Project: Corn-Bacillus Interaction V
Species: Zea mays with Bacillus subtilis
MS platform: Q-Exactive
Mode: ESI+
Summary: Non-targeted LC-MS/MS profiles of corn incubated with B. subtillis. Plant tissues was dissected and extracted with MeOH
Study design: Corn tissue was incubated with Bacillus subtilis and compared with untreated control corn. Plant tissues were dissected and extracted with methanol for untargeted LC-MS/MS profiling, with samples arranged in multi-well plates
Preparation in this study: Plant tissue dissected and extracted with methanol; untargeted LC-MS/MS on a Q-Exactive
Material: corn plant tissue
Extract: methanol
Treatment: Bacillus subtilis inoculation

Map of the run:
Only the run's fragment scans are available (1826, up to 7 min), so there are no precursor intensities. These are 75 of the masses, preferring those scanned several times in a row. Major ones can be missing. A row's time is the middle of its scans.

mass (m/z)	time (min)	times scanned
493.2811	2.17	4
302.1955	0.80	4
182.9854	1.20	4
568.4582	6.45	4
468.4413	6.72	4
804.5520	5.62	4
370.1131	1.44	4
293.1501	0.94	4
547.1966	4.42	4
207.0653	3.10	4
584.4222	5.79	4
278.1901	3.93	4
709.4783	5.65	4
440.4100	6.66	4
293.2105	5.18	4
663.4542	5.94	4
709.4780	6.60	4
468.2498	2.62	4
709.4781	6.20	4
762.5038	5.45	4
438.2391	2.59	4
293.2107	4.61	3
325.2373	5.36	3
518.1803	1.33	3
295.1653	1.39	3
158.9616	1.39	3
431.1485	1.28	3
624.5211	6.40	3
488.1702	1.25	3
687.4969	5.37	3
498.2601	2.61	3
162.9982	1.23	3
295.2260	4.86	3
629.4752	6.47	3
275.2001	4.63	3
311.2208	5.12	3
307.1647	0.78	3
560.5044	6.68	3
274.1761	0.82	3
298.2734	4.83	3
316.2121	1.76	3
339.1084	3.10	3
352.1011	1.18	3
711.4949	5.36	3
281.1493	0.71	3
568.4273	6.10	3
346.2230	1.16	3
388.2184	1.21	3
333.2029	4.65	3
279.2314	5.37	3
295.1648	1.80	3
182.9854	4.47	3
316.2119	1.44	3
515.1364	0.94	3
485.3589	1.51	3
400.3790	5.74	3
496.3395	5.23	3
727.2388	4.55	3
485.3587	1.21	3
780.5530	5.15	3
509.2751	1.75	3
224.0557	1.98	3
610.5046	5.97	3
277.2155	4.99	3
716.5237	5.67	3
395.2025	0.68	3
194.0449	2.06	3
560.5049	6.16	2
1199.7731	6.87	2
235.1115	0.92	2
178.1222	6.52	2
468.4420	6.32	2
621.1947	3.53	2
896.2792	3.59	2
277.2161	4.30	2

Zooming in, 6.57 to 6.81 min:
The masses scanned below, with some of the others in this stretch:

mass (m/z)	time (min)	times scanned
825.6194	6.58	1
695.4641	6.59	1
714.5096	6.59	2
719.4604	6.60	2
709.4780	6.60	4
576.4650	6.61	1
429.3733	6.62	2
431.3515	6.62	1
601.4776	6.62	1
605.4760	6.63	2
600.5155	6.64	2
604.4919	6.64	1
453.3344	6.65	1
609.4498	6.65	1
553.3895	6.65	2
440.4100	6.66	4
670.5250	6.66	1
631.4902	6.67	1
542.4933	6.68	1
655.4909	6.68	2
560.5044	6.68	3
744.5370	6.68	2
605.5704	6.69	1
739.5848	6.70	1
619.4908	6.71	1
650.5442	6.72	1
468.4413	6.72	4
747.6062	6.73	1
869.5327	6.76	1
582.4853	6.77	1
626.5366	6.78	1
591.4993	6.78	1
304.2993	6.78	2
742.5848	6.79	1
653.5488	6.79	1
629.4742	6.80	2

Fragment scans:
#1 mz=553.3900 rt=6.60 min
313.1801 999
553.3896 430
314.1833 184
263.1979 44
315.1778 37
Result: C30H58NaO5S+; most likely C30H58O5S as [M+Na]+. No structure assigned. Estimated probability 0.71.
Structure candidates for C30H58O5S [M+Na]+, most likely first:
  Didodecyl 3,3'-sulphinylbispropionate, CCCCCCCCCCCCOC(=O)CC[S+]([O-])CCC(=O)OCCCCCCCCCCCC, p=37%
  other, p=63%
Fragment ions:
  263.1979 C15H28NaO2+
  313.1801 C15H30NaO3S+
  553.3896 C30H58NaO5S+ precursor

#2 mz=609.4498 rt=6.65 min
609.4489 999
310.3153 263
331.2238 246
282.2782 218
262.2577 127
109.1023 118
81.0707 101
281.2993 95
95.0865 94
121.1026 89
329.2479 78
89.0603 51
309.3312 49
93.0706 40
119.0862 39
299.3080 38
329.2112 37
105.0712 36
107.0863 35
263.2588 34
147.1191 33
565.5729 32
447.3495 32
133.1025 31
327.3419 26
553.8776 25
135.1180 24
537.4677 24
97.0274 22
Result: Ion formula probably C37H62NaO5+.

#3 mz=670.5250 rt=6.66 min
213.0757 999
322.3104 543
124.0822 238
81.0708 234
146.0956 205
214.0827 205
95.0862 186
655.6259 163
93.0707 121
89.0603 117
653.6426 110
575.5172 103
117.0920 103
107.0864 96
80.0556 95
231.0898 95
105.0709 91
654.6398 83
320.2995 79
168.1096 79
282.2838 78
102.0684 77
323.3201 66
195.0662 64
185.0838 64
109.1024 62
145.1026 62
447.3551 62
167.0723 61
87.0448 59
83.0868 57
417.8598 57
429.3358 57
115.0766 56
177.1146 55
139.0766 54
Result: Ion formula probably C38H72NO8+. Estimated probability 0.53.
Fragment ions:
  81.0708 C6H9+
  87.0448 C4H7O2+
  93.0707 C7H9+
  95.0862 C7H11+
  105.0709 C8H9+
  107.0864 C8H11+
  117.0920 C6H13O2+
  195.0662 C10H11O4+
  213.0757 C10H13O5+
  214.0827 C10H14O5+•
  322.3104 C21H40NO+

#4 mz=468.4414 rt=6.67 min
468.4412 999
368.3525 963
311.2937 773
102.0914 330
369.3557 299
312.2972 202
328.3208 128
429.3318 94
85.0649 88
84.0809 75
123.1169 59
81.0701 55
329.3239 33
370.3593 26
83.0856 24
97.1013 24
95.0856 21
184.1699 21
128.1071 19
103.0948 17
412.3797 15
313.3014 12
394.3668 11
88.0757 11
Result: [M+H]+ of C29H57NO3; a weak lead is CCCCCCCCCCCCCCCCCC(=O)OCCN1C(C)(C)CC(O)CC1(C)C or something close to it. Estimated probability 0.62. Class: Fatty Acyls.
Fragment ions:
  81.0701 C6H9+
  84.0809 C5H10N+
  85.0649 C5H9O+
  102.0914 C5H12NO+
  123.1169 C9H15+
  311.2937 C20H39O2+ loss of C9H19NO
  328.3208 C20H42NO2+ loss of C9H16O
  368.3525 C23H46NO2+ loss of C6H12O
  468.4412 C29H58NO3+ precursor

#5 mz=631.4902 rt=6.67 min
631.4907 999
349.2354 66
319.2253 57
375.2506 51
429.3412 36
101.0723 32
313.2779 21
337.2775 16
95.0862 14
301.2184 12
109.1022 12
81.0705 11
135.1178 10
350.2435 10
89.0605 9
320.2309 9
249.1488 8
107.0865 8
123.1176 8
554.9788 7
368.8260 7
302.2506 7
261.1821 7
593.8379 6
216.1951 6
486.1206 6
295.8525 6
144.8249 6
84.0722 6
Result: Ion formula probably C37H68NaO6+.
Fragment ions:
  81.0705 C6H9+
  95.0862 C7H11+
  107.0865 C8H11+
  109.1022 C8H13+
  123.1176 C9H15+
  135.1178 C10H15+
  249.1488 C15H21O3+
  261.1821 C15H26NaO2+
  349.2354 C19H34NaO4+
  375.2506 C21H36NaO4+
  631.4907 C37H68NaO6+ precursor

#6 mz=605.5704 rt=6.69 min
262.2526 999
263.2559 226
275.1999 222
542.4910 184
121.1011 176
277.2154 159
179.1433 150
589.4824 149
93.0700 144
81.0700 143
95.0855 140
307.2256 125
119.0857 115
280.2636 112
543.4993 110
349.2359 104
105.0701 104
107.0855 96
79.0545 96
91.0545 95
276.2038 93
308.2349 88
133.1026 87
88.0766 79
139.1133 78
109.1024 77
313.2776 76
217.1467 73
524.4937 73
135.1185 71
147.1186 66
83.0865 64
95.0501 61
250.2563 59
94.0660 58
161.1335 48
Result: By mass alone: 121.1011 C9H13+, 119.0857 C9H11+, 107.0855 C8H11+, 105.0701 C8H9+, 95.0855 C7H11+, 95.0501 C6H7O+, 94.0660 C6H8N+, 93.0700 C7H9+, 91.0545 C7H7+, 88.0766 C4H10NO+, 81.0700 C6H9+, 79.0545 C6H7+.

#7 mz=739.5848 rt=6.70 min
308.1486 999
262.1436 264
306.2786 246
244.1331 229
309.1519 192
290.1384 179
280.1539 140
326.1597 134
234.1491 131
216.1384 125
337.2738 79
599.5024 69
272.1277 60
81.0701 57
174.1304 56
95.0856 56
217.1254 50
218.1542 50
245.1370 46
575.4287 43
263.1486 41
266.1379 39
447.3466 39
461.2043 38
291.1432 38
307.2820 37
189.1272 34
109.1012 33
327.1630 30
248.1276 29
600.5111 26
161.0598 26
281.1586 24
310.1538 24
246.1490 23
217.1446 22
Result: By mass alone: 95.0856 C7H11+, 81.0701 C6H9+. Tentative formulas, best first: C42H79N2O8+ 0.20.

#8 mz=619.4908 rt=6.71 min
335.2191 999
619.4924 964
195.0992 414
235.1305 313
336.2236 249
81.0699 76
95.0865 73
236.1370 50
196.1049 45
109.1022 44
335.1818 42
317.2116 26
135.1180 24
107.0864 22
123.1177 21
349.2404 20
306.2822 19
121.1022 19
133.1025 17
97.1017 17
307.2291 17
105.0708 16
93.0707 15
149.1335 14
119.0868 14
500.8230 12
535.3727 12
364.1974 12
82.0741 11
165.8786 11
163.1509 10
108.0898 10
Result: By mass alone: 95.0865 C7H11+, 81.0699 C6H9+.

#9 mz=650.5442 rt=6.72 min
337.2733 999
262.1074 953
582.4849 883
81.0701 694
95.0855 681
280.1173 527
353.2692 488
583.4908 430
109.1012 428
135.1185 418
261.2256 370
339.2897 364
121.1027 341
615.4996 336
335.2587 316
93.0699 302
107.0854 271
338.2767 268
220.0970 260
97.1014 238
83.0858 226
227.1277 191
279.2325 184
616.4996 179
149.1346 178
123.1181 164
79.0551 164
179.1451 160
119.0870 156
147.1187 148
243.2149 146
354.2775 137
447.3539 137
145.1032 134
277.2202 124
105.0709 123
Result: By mass alone: 109.1012 C8H13+, 107.0854 C8H11+, 97.1014 C7H13+, 95.0855 C7H11+, 93.0699 C7H9+, 83.0858 C6H11+, 81.0701 C6H9+, 79.0551 C6H7+.

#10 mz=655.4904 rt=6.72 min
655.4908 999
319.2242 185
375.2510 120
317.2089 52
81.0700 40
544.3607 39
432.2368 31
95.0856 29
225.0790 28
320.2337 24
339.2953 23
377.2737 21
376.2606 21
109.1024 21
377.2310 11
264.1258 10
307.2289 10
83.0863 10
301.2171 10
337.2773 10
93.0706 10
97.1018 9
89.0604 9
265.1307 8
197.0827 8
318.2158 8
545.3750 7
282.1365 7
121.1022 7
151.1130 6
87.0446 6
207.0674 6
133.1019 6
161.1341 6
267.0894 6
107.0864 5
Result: C39H68NaO6+; most likely C39H68O6 as [M+Na]+. No structure assigned. Estimated probability 0.81.
Fragment ions:
  81.0700 C6H9+
  83.0863 C6H11+
  93.0706 C7H9+
  95.0856 C7H11+
  97.1018 C7H13+
  301.2171 C20H29O2+
  317.2089 C18H30NaO3+
  319.2242 C18H32NaO3+
  375.2510 C21H36NaO4+
  655.4908 C39H68NaO6+ precursor

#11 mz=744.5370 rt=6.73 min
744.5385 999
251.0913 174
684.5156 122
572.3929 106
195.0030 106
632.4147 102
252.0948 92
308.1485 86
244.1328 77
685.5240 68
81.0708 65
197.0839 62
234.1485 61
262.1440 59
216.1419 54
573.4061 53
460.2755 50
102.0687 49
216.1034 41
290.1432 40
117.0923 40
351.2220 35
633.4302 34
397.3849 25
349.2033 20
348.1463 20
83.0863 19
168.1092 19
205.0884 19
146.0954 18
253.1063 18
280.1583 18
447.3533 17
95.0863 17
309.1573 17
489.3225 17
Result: Mass differences fit C2H4O2 to 684.5156. By mass alone: 95.0863 C7H11+, 83.0863 C6H11+, 81.0708 C6H9+.

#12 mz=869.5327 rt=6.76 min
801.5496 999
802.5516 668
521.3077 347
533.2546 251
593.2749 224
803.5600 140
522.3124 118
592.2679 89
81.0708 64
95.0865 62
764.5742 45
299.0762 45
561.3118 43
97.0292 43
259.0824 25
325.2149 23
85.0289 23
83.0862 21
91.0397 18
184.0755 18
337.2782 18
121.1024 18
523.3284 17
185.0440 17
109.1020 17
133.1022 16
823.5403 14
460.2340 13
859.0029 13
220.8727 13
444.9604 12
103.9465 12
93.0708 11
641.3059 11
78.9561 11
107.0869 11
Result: By mass alone: 95.0865 C7H11+, 81.0708 C6H9+.

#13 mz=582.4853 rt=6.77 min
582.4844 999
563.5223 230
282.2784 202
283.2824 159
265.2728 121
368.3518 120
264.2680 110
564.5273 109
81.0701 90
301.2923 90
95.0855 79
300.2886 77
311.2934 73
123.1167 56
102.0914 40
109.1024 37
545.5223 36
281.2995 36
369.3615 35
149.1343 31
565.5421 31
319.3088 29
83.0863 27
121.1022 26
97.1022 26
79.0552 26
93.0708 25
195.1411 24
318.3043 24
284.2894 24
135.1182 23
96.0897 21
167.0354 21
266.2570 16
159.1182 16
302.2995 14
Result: The ion is C36H65NNaO3+. Another ion of the same compound would help confirm this.

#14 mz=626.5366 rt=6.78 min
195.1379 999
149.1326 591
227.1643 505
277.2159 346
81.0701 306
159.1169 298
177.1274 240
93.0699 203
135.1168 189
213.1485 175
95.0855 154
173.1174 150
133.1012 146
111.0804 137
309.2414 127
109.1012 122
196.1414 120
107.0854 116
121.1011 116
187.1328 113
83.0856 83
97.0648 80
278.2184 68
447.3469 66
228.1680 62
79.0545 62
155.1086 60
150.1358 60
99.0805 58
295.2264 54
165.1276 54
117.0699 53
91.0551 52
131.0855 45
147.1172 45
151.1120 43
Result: C37H72NO6+; most likely C37H68O6 as [M+NH4]+. No structure assigned. Estimated probability 0.78.
Fragment ions:
  79.0545 C6H7+
  81.0701 C6H9+
  83.0856 C6H11+
  91.0551 C7H7+
  93.0699 C7H9+
  95.0855 C7H11+
  97.0648 C6H9O+
  99.0805 C6H11O+
  107.0854 C8H11+
  109.1012 C8H13+
  111.0804 C7H11O+
  117.0699 C9H9+
  121.1011 C9H13+
  131.0855 C10H11+
  133.1012 C10H13+
  135.1168 C10H15+
  147.1172 C11H15+
  149.1326 C11H17+
  151.1120 C10H15O+
  159.1169 C12H15+
  165.1276 C11H17O+
  173.1174 C9H17O3+
  177.1274 C12H17O+
  187.1328 C10H19O3+
  195.1379 C12H19O2+
  213.1485 C12H21O3+
  227.1643 C13H23O3+
  277.2159 C18H29O2+
  295.2264 C18H31O3+
  309.2414 C19H33O3+

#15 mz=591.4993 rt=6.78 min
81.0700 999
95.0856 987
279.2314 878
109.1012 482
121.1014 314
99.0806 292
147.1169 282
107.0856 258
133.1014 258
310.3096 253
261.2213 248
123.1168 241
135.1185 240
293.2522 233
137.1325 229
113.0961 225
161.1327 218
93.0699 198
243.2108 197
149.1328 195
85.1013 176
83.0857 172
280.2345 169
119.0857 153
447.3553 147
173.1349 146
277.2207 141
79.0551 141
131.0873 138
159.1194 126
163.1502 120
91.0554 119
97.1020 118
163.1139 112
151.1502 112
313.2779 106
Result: Ion formula probably C37H67O5+. Estimated probability 0.80.
Fragment ions:
  79.0551 C6H7+
  81.0700 C6H9+
  83.0857 C6H11+
  85.1013 C6H13+
  93.0699 C7H9+
  95.0856 C7H11+
  97.1020 C7H13+
  99.0806 C6H11O+
  107.0856 C8H11+
  109.1012 C8H13+
  113.0961 C7H13O+
  119.0857 C9H11+
  121.1014 C9H13+
  123.1168 C9H15+
  133.1014 C10H13+
  137.1325 C10H17+
  147.1169 C11H15+
  149.1328 C11H17+
  161.1327 C12H17+
  243.2108 C18H27+
  261.2213 C18H29O+
  279.2314 C18H31O2+

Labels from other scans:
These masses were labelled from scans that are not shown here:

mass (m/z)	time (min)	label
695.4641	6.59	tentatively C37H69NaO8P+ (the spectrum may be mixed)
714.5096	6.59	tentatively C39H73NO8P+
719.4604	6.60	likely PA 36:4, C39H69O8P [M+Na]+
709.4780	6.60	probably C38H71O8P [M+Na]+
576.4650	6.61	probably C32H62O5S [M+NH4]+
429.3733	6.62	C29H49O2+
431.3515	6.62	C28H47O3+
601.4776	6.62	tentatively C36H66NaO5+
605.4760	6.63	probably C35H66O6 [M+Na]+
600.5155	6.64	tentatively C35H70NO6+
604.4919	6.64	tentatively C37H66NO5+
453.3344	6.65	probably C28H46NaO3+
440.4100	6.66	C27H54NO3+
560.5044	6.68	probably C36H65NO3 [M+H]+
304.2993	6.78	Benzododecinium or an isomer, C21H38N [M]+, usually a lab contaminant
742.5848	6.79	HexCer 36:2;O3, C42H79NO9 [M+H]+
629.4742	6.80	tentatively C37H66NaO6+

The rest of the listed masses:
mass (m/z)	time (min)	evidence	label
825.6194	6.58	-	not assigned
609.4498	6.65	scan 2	tentatively C37H62NaO5+
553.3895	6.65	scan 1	probably C30H58O5S [M+Na]+
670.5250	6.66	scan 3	tentatively C38H72NO8+
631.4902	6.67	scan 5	tentatively C37H68NaO6+
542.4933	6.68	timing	probably [M+H-H2O]+ of the molecule that gives 560.5044 (C36H65NO3)
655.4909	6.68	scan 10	probably C39H68O6 [M+Na]+
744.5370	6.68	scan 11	not assigned
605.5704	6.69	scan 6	not assigned
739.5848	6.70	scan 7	not assigned
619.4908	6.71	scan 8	not assigned
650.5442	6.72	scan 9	not assigned
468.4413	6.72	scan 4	tentatively CCCCCCCCCCCCCCCCCC(=O)OCCN1C(C)(C)CC(O)CC1(C)C or an isomer, C29H57NO3 [M+H]+, usually a lab contaminant
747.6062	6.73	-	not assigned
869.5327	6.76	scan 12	not assigned
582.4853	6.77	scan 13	probably C36H65NNaO3+
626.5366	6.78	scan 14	probably C37H68O6 [M+NH4]+
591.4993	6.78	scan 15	tentatively C37H67O5+
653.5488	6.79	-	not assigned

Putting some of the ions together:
- At 6.68 min, 2 masses probably come from one molecule, C36H65NO3: 560.5044 [M+H]+ and 542.4933 [M+H-H2O]+.